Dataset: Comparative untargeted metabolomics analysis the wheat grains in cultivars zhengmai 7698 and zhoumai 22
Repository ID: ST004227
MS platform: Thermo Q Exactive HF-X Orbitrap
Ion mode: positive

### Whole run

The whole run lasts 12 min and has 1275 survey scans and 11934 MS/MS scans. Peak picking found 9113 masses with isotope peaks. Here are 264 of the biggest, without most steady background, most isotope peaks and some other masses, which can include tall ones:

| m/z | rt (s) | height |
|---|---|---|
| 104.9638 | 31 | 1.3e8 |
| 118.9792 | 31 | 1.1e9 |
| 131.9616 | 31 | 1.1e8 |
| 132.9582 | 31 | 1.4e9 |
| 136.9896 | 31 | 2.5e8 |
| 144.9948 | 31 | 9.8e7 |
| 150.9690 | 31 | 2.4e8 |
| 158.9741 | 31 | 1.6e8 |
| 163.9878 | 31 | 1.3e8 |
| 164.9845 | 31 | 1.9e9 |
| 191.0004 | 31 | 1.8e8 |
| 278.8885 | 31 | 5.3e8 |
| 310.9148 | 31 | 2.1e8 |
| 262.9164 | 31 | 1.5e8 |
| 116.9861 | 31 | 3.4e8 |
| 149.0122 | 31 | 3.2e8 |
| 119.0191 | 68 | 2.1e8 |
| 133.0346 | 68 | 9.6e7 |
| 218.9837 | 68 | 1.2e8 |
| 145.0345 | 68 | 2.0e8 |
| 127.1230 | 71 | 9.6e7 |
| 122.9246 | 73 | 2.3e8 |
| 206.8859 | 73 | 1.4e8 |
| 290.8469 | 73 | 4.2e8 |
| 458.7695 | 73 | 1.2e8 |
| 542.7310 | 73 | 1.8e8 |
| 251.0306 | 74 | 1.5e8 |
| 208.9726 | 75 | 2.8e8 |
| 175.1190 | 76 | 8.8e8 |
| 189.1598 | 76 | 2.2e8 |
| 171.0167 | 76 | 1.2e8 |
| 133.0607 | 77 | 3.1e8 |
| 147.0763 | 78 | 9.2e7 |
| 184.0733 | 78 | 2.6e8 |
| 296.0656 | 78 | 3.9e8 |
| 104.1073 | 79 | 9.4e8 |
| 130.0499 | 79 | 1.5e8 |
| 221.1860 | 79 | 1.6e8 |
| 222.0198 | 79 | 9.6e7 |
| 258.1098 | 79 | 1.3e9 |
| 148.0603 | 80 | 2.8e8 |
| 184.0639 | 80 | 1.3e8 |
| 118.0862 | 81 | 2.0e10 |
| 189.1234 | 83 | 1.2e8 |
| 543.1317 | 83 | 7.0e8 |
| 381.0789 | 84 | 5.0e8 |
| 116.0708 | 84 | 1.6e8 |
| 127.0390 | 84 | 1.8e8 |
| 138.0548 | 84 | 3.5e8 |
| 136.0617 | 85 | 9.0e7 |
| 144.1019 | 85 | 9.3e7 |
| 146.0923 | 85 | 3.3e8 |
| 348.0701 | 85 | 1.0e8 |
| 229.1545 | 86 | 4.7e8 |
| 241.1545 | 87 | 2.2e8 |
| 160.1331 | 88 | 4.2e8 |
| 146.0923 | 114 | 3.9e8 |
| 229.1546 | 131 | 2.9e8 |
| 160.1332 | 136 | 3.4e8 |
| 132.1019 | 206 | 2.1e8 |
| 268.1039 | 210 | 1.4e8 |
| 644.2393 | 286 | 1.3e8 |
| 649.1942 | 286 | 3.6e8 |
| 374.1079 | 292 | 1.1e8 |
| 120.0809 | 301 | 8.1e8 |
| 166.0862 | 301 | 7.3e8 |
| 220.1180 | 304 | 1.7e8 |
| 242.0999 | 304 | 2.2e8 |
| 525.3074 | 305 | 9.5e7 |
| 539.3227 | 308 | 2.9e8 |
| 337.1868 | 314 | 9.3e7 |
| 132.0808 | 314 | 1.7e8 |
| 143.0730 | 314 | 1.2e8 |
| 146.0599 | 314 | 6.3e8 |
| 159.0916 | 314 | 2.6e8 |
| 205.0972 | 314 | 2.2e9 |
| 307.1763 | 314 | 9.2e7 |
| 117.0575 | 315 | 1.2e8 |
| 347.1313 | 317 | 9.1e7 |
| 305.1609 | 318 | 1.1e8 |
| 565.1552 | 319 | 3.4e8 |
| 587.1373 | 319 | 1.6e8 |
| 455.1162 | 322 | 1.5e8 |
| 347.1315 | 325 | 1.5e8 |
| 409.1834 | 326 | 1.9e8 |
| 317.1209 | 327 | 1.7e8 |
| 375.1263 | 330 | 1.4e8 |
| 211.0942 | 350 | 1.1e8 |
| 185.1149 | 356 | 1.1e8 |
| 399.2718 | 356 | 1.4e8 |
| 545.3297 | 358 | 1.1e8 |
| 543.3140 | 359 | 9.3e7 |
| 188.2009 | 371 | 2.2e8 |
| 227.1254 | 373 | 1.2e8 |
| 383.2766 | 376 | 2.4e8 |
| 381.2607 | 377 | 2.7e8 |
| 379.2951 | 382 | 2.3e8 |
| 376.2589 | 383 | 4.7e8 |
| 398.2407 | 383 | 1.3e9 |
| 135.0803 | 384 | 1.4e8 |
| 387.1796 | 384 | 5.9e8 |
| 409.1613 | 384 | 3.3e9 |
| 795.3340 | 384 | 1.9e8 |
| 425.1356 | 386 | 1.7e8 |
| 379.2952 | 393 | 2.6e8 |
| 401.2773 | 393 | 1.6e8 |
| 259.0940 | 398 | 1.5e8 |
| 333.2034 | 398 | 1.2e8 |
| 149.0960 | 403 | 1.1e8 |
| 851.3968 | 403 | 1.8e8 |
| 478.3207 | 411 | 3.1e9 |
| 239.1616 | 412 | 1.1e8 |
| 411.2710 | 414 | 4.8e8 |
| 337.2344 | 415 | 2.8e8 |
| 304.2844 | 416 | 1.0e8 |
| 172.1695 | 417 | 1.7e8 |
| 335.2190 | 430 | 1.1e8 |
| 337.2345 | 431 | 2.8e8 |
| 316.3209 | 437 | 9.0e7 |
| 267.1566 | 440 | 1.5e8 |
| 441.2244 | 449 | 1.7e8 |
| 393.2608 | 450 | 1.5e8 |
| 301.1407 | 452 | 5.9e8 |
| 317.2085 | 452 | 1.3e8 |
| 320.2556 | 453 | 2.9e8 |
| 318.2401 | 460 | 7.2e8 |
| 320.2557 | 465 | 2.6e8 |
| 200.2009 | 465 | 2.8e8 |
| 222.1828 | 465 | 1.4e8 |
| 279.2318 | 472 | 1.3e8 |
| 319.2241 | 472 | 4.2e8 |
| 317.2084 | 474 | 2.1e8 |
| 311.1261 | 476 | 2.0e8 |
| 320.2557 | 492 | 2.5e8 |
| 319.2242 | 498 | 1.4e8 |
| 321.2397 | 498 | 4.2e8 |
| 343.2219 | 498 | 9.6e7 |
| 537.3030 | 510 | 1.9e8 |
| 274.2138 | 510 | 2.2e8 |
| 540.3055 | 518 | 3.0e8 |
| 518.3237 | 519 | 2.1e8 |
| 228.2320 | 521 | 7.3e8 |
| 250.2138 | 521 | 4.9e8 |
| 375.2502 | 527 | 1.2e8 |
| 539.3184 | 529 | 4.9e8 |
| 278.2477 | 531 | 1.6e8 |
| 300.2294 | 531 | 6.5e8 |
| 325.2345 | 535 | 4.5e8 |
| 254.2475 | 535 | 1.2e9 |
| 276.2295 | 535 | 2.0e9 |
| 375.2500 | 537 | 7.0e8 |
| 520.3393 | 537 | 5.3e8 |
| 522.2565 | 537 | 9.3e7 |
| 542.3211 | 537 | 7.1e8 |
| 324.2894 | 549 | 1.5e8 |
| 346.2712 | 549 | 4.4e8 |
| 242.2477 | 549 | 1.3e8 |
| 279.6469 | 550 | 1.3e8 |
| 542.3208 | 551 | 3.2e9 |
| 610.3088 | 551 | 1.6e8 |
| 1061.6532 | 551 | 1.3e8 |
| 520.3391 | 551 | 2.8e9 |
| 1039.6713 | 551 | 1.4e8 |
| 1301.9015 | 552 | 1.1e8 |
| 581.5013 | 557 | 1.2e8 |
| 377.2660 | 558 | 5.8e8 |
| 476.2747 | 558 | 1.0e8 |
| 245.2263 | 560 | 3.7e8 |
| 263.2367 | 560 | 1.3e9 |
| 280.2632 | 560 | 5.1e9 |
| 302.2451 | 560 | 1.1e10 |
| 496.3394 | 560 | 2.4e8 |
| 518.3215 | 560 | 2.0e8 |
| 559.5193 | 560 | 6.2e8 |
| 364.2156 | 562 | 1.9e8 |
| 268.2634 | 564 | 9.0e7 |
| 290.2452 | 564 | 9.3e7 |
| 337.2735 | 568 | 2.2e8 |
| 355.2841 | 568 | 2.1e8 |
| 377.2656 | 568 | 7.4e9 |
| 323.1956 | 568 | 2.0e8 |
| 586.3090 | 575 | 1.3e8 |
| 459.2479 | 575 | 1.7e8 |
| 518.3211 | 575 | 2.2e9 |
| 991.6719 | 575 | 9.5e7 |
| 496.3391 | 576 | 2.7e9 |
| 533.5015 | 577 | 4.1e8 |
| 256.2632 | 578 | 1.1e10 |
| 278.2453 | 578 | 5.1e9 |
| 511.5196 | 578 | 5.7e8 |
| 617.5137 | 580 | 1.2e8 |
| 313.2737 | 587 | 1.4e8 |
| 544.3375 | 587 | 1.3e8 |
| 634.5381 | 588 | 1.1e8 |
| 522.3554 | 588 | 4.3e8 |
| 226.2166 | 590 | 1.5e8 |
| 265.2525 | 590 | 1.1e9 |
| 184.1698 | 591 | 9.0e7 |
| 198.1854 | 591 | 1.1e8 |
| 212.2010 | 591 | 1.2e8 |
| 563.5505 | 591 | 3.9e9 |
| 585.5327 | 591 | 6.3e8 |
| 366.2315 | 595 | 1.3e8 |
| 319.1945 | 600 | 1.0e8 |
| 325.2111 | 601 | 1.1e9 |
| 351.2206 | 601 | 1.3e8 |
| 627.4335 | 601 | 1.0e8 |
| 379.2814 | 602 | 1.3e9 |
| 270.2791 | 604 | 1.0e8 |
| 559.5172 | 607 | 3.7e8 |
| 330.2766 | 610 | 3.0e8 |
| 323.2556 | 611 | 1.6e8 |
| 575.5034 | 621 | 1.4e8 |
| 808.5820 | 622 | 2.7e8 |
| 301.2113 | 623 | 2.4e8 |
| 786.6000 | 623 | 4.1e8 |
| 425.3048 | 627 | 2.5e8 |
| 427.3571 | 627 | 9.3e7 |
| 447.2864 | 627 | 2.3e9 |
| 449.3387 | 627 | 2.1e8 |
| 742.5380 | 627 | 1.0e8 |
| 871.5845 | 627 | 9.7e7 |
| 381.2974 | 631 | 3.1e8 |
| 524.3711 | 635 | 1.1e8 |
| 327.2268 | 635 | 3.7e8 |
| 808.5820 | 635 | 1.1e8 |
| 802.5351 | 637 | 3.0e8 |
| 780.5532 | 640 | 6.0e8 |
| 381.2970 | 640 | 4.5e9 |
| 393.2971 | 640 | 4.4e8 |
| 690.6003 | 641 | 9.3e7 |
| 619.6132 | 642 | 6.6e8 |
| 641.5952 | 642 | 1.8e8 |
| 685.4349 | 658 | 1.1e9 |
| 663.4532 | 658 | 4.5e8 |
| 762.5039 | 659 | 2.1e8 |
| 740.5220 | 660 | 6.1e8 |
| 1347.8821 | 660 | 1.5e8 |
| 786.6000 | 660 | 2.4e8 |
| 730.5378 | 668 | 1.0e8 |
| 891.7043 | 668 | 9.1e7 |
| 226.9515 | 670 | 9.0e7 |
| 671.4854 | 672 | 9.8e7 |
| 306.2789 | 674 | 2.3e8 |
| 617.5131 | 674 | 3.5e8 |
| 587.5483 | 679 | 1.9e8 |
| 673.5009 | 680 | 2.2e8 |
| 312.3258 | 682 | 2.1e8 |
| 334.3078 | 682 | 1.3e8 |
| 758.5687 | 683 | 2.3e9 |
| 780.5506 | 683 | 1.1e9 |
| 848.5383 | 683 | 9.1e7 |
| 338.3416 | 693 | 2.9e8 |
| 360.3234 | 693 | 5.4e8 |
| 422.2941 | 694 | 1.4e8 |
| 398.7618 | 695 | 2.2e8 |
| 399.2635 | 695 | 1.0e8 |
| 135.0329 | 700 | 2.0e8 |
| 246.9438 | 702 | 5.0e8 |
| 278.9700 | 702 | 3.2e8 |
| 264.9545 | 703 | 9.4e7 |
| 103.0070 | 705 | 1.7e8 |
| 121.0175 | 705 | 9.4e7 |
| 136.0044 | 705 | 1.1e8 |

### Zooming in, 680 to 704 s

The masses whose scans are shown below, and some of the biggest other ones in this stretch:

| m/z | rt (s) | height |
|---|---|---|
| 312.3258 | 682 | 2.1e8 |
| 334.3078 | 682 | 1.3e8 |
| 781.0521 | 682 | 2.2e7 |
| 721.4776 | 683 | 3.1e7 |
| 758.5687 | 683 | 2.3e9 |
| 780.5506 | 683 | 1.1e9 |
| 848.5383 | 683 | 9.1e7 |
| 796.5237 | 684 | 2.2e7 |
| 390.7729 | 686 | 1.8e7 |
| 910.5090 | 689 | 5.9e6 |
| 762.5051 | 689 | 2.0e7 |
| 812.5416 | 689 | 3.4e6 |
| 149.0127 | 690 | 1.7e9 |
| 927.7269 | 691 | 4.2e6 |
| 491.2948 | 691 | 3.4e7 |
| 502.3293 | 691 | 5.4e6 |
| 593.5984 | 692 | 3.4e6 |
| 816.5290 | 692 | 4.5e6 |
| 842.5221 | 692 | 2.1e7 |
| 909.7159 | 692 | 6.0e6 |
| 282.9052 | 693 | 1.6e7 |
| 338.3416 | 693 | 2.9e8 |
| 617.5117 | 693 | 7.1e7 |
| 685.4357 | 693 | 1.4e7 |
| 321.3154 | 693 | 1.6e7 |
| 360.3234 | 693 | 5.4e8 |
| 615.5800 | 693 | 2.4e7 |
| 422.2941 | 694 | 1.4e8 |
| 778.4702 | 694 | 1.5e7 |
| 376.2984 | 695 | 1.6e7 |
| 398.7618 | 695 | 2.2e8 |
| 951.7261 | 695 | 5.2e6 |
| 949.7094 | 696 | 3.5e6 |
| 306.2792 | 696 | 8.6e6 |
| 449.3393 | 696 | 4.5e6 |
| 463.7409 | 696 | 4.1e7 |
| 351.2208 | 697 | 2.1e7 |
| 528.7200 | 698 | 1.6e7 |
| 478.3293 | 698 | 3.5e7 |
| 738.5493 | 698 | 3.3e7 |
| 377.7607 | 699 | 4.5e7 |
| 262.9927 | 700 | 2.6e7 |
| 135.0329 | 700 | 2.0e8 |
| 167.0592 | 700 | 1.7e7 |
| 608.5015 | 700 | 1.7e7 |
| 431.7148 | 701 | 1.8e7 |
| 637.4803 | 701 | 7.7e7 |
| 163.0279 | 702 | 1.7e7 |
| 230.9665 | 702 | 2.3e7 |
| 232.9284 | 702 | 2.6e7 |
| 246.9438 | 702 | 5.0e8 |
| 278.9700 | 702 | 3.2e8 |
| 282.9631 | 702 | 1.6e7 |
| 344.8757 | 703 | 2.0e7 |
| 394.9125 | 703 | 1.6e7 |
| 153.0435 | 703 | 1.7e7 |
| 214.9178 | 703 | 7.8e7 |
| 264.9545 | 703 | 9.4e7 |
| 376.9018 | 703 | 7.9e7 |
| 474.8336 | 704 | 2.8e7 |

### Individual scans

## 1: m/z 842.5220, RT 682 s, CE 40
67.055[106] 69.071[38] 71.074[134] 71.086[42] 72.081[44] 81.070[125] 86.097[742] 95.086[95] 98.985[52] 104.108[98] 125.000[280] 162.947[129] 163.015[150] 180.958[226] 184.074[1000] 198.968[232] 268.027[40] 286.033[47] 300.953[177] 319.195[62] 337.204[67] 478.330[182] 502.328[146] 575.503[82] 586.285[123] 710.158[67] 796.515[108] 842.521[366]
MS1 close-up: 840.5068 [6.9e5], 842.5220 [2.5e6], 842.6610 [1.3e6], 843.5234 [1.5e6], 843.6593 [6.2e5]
By mass alone: 104.108 C5H14NO+, 95.086 C7H11+, 86.097 C5H12N+, 81.070 C6H9+, 67.055 C5H7+. Formula: undetermined. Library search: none.

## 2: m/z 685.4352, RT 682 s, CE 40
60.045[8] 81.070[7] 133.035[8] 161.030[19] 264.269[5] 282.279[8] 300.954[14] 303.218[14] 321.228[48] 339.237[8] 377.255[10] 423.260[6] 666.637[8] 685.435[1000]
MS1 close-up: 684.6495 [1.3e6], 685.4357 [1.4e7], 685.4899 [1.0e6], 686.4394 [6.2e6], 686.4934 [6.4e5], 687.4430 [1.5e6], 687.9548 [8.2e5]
Composition C42H63NaO4P+; not identified further. Another ion of the same compound would help confirm this.

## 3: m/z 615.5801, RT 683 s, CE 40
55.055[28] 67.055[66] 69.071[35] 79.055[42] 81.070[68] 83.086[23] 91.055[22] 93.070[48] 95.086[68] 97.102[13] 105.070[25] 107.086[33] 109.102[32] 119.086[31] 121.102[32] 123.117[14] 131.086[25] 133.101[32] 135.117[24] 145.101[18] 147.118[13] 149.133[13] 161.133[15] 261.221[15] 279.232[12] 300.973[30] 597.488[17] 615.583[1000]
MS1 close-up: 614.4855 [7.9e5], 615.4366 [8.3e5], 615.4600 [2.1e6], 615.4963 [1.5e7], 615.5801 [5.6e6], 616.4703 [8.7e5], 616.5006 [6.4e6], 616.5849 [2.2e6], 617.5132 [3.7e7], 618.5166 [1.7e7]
[M+Na]+ of C38H76N2O2; probably CCCCCCCCCCCCCCCCCC(=O)NCCNC(=O)CCCCCCCCCCCCCCCCC or a near isomer. Another ion of the same compound would help confirm this. The spectrum may be mixed.
Assigned peaks:
615.583 = precursor
279.232 = C18H31O2+
261.221 = C18H29O+
161.133 = C12H17+
149.133 = C11H17+
147.118 = C11H15+
145.101 = C11H13+
135.117 = C10H15+
133.101 = C10H13+
131.086 = C10H11+
123.117 = C9H15+
121.102 = C9H13+
119.086 = C9H11+
109.102 = C8H13+
107.086 = C8H11+
105.070 = C8H9+
97.102 = C7H13+
95.086 = C7H11+
93.070 = C7H9+
91.055 = C7H7+
83.086 = C6H11+
81.070 = C6H9+
79.055 = C6H7+
69.071 = C5H9+
67.055 = C5H7+
55.055 = C4H7+

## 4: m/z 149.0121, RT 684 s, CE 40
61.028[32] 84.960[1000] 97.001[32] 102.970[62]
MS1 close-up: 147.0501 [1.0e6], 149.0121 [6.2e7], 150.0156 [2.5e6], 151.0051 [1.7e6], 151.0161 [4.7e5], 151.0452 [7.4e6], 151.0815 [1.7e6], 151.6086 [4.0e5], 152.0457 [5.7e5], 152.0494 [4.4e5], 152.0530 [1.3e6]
Likely inorganic or metal-containing ion.

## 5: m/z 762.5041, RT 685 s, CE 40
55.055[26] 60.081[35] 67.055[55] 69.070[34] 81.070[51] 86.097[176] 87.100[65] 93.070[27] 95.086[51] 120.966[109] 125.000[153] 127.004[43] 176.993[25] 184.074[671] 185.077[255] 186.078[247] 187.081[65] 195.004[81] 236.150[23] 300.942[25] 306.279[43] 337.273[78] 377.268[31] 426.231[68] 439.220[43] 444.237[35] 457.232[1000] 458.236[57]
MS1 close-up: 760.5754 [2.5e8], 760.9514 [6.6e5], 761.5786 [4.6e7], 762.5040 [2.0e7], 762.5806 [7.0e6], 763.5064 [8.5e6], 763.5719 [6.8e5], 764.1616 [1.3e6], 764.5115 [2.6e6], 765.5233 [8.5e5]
Best ion formula, uncertain: C41H74NNaO8P+.
Assigned peaks:
457.232 = C21H39NaO7P+
337.273 = C19H38NaO3+
306.279 = C20H36NO+
195.004 = C3H9NaO6P+
95.086 = C7H11+
86.097 = C5H12N+
81.070 = C6H9+
67.055 = C5H7+

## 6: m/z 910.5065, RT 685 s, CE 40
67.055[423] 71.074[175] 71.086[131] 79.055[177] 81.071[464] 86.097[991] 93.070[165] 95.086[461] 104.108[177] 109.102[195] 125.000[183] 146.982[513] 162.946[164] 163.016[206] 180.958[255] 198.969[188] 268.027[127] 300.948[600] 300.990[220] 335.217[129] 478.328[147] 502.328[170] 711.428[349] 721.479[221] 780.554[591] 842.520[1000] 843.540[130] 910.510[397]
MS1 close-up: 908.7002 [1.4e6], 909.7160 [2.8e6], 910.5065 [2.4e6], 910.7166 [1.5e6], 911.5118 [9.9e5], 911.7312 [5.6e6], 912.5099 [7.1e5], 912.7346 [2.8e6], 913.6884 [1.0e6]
By mass alone: 109.102 C8H13+, 104.108 C5H14NO+, 95.086 C7H11+, 93.070 C7H9+, 86.097 C5H12N+, 81.071 C6H9+, 79.055 C6H7+, 71.086 C5H11+, 67.055 C5H7+. Possible markers: 104.108 (choline), 86.097 (leucine or isoleucine immonium). Formula: undetermined. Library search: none.

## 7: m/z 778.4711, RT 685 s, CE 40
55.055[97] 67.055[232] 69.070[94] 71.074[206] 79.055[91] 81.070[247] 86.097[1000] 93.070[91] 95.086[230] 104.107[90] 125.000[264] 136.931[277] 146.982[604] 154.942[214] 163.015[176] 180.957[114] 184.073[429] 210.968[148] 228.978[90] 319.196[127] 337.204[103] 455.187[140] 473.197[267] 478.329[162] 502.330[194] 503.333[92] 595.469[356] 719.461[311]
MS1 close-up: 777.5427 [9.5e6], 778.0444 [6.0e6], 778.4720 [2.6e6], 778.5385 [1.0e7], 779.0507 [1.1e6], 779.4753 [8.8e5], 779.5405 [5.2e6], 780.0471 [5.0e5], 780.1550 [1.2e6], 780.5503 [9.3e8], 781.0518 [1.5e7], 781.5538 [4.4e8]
By mass alone: 104.107 C5H14NO+, 95.086 C7H11+, 93.070 C7H9+, 86.097 C5H12N+, 81.070 C6H9+, 79.055 C6H7+, 69.070 C5H9+, 67.055 C5H7+, 55.055 C4H7+. Formula: undetermined. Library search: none. The spectrum may be mixed.

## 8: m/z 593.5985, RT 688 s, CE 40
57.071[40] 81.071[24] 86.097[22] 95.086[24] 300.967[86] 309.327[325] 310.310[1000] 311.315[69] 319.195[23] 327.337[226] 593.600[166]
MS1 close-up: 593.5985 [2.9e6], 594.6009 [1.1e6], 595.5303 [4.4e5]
Comes out with scan 3, and the two masses fit one molecule, C38H76N2O2, as [M+Na]+ there and [M+H]+ here. [M+H]+ of C38H76N2O2; probably CCCCCCCCCCCCCCCCCC(=O)NCCNC(=O)CCCCCCCCCCCCCCCCC or a near isomer.
Assigned peaks:
593.600 = precursor
327.337 = C20H43N2O+
310.310 = C20H40NO+
309.327 = C20H41N2+
57.071 = C4H9+

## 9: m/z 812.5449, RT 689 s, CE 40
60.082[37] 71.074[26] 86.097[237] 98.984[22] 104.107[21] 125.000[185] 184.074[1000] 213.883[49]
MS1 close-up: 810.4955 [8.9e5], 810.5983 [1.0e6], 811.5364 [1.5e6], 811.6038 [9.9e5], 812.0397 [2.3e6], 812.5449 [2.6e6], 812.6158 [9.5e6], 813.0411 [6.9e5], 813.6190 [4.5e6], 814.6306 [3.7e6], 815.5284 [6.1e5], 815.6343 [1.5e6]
Composition C44H79NO10P+; not identified further. Likely class: Glycerophospholipids. A better scan would help confirm this. The spectrum may be mixed.
Assigned peaks:
184.074 = C5H15NO4P+
125.000 = C2H6O4P+
86.097 = C5H12N+

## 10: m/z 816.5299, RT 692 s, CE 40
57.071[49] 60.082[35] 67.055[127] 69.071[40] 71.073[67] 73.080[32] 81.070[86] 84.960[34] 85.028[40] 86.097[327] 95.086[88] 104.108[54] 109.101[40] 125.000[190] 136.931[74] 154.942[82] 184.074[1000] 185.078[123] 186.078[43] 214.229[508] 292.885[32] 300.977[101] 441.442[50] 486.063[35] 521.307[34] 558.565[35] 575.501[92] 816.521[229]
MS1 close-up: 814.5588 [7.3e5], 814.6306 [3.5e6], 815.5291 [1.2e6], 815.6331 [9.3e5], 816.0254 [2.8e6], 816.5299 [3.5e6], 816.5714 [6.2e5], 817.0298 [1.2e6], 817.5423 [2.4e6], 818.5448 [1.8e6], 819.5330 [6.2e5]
By mass alone: 104.108 C5H14NO+, 95.086 C7H11+, 86.097 C5H12N+, 81.070 C6H9+, 67.055 C5H7+. Formula: undetermined. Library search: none. The spectrum may be mixed.

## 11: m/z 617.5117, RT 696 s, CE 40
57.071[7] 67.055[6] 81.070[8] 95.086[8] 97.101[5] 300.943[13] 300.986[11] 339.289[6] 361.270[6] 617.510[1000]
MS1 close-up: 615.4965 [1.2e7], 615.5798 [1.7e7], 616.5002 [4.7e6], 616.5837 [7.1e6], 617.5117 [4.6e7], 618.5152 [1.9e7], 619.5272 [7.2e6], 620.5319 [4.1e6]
Best ion formula, uncertain: C37H70NaO5+. A better scan would help confirm this.
Assigned peaks:
617.510 = precursor
339.289 = C21H39O3+
97.101 = C7H13+
95.086 = C7H11+
81.070 = C6H9+
67.055 = C5H7+
57.071 = C4H9+

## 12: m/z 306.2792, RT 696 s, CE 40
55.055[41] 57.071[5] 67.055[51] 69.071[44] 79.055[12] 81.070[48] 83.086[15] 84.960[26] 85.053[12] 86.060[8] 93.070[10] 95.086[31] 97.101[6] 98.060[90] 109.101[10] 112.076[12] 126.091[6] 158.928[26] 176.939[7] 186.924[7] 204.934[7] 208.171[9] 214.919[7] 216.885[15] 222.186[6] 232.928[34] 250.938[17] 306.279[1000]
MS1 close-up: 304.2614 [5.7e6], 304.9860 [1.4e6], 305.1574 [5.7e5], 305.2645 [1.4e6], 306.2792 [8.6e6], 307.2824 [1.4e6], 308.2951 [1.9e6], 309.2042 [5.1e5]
Tentatively 2-[(8Z,11Z)-heptadeca-8,11-dienyl]-4,5-dihydro-1,3-oxazole, CCCCCC=CCC=CCCCCCCCC1=NCCO1 or a related isomer (C20H35NO, [M+H]+).
Assigned peaks:
306.279 = precursor
222.186 = C14H24NO+ (C6H12 lost)
208.171 = C13H22NO+ (C7H14 lost)
126.091 = C7H12NO+ (C13H24 lost)
112.076 = C6H10NO+ (C14H26 lost)
109.101 = C8H13+ (C12H23NO lost)
98.060 = C5H8NO+
97.101 = C7H13+
95.086 = C7H11+
93.070 = C7H9+
86.060 = C4H8NO+
83.086 = C6H11+
81.070 = C6H9+
79.055 = C6H7+
69.071 = C5H9+
67.055 = C5H7+
57.071 = C4H9+
55.055 = C4H7+

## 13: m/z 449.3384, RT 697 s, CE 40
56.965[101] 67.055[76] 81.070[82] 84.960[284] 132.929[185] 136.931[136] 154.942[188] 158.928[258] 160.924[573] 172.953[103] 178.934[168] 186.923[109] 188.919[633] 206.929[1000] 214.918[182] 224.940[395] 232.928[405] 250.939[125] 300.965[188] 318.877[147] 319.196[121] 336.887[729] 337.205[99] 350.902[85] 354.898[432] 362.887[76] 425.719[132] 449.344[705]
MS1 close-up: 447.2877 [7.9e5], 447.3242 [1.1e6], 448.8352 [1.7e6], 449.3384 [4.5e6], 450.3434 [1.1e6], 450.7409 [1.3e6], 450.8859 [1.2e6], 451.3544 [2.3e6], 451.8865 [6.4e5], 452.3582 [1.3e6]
By mass alone: 81.070 C6H9+, 67.055 C5H7+. Formula: undetermined. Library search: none.

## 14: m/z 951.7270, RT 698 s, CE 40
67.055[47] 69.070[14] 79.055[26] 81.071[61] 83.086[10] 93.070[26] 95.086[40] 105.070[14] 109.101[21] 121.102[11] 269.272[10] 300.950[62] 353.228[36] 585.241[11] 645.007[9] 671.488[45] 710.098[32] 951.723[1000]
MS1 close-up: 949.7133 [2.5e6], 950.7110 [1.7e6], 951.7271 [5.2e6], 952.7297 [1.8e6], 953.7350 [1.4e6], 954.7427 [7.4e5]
Best ion formula, uncertain: C57H100NaO9+.
Assigned peaks:
951.723 = precursor
353.228 = C27H29+
121.102 = C9H13+
109.101 = C8H13+
105.070 = C8H9+
95.086 = C7H11+
93.070 = C7H9+
83.086 = C6H11+
81.071 = C6H9+
79.055 = C6H7+
69.070 = C5H9+
67.055 = C5H7+

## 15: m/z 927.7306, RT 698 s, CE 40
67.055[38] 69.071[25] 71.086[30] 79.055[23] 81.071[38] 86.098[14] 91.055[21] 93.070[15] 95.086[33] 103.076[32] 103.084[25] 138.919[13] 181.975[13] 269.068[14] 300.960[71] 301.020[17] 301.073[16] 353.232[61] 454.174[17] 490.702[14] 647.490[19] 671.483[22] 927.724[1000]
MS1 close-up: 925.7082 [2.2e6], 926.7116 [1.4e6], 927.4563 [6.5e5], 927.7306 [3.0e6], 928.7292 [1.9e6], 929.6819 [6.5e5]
By mass alone: 103.076 C5H11O2+, 95.086 C7H11+, 93.070 C7H9+, 91.055 C7H7+, 81.071 C6H9+, 79.055 C6H7+, 71.086 C5H11+, 69.071 C5H9+, 67.055 C5H7+. Possible markers: 91.055 (benzyl or tropylium). Formula: undetermined. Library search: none.

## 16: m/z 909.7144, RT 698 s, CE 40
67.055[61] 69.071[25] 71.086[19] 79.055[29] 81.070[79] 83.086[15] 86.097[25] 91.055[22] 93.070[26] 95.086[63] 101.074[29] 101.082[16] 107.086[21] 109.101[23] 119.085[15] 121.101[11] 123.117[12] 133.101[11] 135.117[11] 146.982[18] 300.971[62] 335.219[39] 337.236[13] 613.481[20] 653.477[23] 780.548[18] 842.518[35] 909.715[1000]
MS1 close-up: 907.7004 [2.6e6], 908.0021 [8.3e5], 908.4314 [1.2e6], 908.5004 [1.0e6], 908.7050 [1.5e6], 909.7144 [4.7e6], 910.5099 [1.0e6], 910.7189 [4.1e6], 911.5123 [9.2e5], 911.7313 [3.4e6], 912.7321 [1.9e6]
By mass alone: 135.117 C10H15+, 133.101 C10H13+, 123.117 C9H15+, 121.101 C9H13+, 119.085 C9H11+, 109.101 C8H13+, 107.086 C8H11+, 101.082 C3H9N4+, 95.086 C7H11+, 93.070 C7H9+, 91.055 C7H7+, 86.097 C5H12N+, 83.086 C6H11+, 81.070 C6H9+, 79.055 C6H7+, 71.086 C5H11+, 69.071 C5H9+, 67.055 C5H7+. Possible markers: 91.055 (benzyl or tropylium), 86.097 (leucine or isoleucine immonium). Formula: undetermined. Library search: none.

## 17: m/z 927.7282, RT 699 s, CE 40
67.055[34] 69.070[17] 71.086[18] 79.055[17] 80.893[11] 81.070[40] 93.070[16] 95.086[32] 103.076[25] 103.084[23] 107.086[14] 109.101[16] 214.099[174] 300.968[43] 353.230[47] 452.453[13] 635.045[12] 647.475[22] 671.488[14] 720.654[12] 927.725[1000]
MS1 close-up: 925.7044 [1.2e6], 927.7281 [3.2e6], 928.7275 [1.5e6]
Best ion formula, uncertain: C55H100NaO9+.
Assigned peaks:
927.725 = precursor
671.488 = C39H68NaO7+
353.230 = C18H34NaO5+
214.099 = C14H14O2+•
109.101 = C8H13+
107.086 = C8H11+
103.076 = C5H11O2+
95.086 = C7H11+
93.070 = C7H9+
81.070 = C6H9+
79.055 = C6H7+
71.086 = C5H11+
69.070 = C5H9+
67.055 = C5H7+

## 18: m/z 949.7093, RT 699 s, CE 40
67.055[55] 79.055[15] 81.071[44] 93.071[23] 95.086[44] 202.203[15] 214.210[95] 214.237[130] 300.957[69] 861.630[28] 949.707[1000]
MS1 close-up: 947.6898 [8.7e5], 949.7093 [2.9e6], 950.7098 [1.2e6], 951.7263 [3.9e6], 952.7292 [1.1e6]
By mass alone: 95.086 C7H11+, 81.071 C6H9+, 79.055 C6H7+, 67.055 C5H7+. Formula: undetermined. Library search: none.

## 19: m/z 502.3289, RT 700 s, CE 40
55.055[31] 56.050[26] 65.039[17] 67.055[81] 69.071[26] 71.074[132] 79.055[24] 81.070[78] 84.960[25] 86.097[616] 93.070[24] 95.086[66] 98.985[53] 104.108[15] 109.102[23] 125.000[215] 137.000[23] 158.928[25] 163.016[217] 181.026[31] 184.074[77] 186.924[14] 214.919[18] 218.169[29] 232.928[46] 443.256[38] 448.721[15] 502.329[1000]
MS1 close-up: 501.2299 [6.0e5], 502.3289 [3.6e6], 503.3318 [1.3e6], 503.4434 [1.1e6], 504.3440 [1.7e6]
C26H49NO6P+; most likely C26H48NO6P as [M+H]+. No structure assigned.
Assigned peaks:
502.329 = precursor
443.256 = C23H40O6P+ (C3H9N lost)
184.074 = C5H15NO4P+
181.026 = C5H10O5P+
163.016 = C5H8O4P+
125.000 = C2H6O4P+
98.985 = H4O4P+
95.086 = C7H11+
86.097 = C5H12N+
81.070 = C6H9+
69.071 = C5H9+
67.055 = C5H7+
56.050 = C3H6N+
55.055 = C4H7+

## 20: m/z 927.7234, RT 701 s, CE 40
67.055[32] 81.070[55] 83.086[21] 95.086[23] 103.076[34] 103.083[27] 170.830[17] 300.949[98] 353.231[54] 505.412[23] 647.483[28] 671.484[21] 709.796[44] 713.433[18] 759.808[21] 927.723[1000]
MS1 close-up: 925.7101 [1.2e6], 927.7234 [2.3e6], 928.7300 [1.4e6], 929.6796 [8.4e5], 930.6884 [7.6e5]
By mass alone: 103.076 C5H11O2+, 95.086 C7H11+, 83.086 C6H11+, 81.070 C6H9+, 67.055 C5H7+. Formula: undetermined. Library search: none.

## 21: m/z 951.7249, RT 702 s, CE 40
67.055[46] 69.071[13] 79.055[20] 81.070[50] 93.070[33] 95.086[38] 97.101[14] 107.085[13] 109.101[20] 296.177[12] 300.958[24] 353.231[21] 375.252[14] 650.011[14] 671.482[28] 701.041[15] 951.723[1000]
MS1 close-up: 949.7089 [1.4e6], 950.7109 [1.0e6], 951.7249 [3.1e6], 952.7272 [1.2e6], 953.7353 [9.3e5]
Best ion formula, uncertain: C57H100NaO9+.
Assigned peaks:
951.723 = precursor
375.252 = C21H36NaO4+
353.231 = C18H34NaO5+
296.177 = C18H25NaO2+•
109.101 = C8H13+
107.085 = C8H11+
97.101 = C7H13+
95.086 = C7H11+
93.070 = C7H9+
81.070 = C6H9+
79.055 = C6H7+
69.071 = C5H9+
67.055 = C5H7+

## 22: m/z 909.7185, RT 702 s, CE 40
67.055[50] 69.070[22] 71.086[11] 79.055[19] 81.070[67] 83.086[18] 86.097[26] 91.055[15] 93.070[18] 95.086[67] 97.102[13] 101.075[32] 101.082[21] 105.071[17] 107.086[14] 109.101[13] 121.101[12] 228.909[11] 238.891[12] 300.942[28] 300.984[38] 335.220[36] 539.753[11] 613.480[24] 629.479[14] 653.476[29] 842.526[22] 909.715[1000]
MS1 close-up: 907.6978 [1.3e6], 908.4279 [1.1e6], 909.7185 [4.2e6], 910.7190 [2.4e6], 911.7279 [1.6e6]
By mass alone: 121.101 C9H13+, 109.101 C8H13+, 107.086 C8H11+, 105.071 C8H9+, 101.082 C3H9N4+, 95.086 C7H11+, 93.070 C7H9+, 91.055 C7H7+, 86.097 C5H12N+, 83.086 C6H11+, 81.070 C6H9+, 79.055 C6H7+, 71.086 C5H11+, 69.070 C5H9+, 67.055 C5H7+. Possible markers: 91.055 (benzyl or tropylium), 86.097 (leucine or isoleucine immonium). Formula: undetermined. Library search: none.

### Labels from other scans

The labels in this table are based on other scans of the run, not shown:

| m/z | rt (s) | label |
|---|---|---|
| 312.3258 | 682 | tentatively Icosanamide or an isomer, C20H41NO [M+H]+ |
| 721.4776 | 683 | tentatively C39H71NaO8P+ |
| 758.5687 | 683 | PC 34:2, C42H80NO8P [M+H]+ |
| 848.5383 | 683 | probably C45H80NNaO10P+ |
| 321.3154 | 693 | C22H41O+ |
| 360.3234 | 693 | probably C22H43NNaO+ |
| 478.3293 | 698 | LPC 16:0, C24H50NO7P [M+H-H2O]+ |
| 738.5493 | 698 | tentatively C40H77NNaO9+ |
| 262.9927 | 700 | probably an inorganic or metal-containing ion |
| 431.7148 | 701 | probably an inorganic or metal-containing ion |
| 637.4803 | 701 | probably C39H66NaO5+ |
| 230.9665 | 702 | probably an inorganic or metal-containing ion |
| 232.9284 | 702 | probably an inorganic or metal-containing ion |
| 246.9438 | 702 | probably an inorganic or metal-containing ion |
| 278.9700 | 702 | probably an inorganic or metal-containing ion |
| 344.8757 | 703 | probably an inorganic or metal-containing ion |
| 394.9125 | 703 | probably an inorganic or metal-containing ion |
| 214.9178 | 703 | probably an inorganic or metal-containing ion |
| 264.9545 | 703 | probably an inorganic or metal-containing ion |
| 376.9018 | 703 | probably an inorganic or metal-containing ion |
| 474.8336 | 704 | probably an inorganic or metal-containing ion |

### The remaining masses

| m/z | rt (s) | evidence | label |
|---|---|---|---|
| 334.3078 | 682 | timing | probably [M+Na]+ of the molecule that gives 312.3258 (tentatively Icosanamide or an isomer) |
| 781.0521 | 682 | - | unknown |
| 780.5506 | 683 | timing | probably [M+Na]+ of the molecule that gives 758.5687 (PC 34:2) |
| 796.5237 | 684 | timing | probably [M+K]+ of the molecule that gives 758.5687 (PC 34:2) |
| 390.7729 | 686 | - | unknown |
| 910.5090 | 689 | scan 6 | unknown |
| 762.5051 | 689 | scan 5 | tentatively C41H74NNaO8P+ |
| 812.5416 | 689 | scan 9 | probably C44H79NO10P+ (the spectrum may be mixed) |
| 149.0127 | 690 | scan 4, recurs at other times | probably an inorganic or metal-containing ion (perhaps background, or a peak's tail) |
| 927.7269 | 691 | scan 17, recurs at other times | tentatively C55H100NaO9+ (perhaps background, or a peak's tail) |
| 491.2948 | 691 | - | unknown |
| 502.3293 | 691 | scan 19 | probably C26H48NO6P [M+H]+ |
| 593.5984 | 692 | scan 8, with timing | probably [M+H]+ of the molecule that gives 615.5800 (C38H76N2O2), usually a lab contaminant |
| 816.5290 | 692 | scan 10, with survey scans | probably an isotope peak of 816.0256 |
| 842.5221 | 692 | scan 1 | unknown |
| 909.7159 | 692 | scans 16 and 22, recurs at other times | unknown (perhaps background, or a peak's tail) |
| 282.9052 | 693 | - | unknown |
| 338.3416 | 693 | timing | probably [M+H]+ of the molecule that gives 360.3234 (C22H43NO) |
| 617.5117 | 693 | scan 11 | tentatively C37H70NaO5+ |
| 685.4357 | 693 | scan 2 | probably C42H63NaO4P+ |
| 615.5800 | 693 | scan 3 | likely CCCCCCCCCCCCCCCCCC(=O)NCCNC(=O)CCCCCCCCCCCCCCCCC or an isomer, C38H76N2O2 [M+Na]+ (the spectrum may be mixed), usually a lab contaminant |
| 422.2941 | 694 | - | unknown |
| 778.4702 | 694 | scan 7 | unknown |
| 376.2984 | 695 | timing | probably [M+K]+ of the molecule that gives 360.3234 (C22H43NO) |
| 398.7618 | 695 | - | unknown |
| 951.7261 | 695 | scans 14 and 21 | tentatively C57H100NaO9+ |
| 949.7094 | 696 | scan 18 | unknown |
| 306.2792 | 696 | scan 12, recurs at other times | tentatively 2-[(8Z,11Z)-heptadeca-8,11-dienyl]-4,5-dihydro-1,3-oxazole or an isomer, C20H35NO [M+H]+ (perhaps background, or a peak's tail) |
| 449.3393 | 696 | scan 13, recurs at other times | unknown (perhaps background, or a peak's tail) |
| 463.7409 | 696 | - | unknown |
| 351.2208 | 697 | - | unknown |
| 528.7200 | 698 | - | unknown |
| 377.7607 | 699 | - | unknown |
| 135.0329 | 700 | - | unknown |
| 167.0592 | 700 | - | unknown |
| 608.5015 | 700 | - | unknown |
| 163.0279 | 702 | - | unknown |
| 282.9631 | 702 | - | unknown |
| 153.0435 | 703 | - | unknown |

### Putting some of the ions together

- At 682 s, 2 masses probably come from one molecule, tentatively Icosanamide or an isomer (C20H41NO): 312.3258 [M+H]+ and 334.3078 [M+Na]+.
- At 683 s, 3 masses probably come from one molecule, PC 34:2 (C42H80NO8P): 758.5687 [M+H]+, 780.5506 [M+Na]+ and 796.5237 [M+K]+.
- At 693 s, 2 masses probably come from one molecule, likely CCCCCCCCCCCCCCCCCC(=O)NCCNC(=O)CCCCCCCCCCCCCCCCC or an isomer (C38H76N2O2), usually a lab contaminant: 615.5800 [M+Na]+ and 593.5984 [M+H]+.
- At 693 s, 3 masses probably come from one molecule, C22H43NO: 360.3234 [M+Na]+, 338.3416 [M+H]+ and 376.2984 [M+K]+.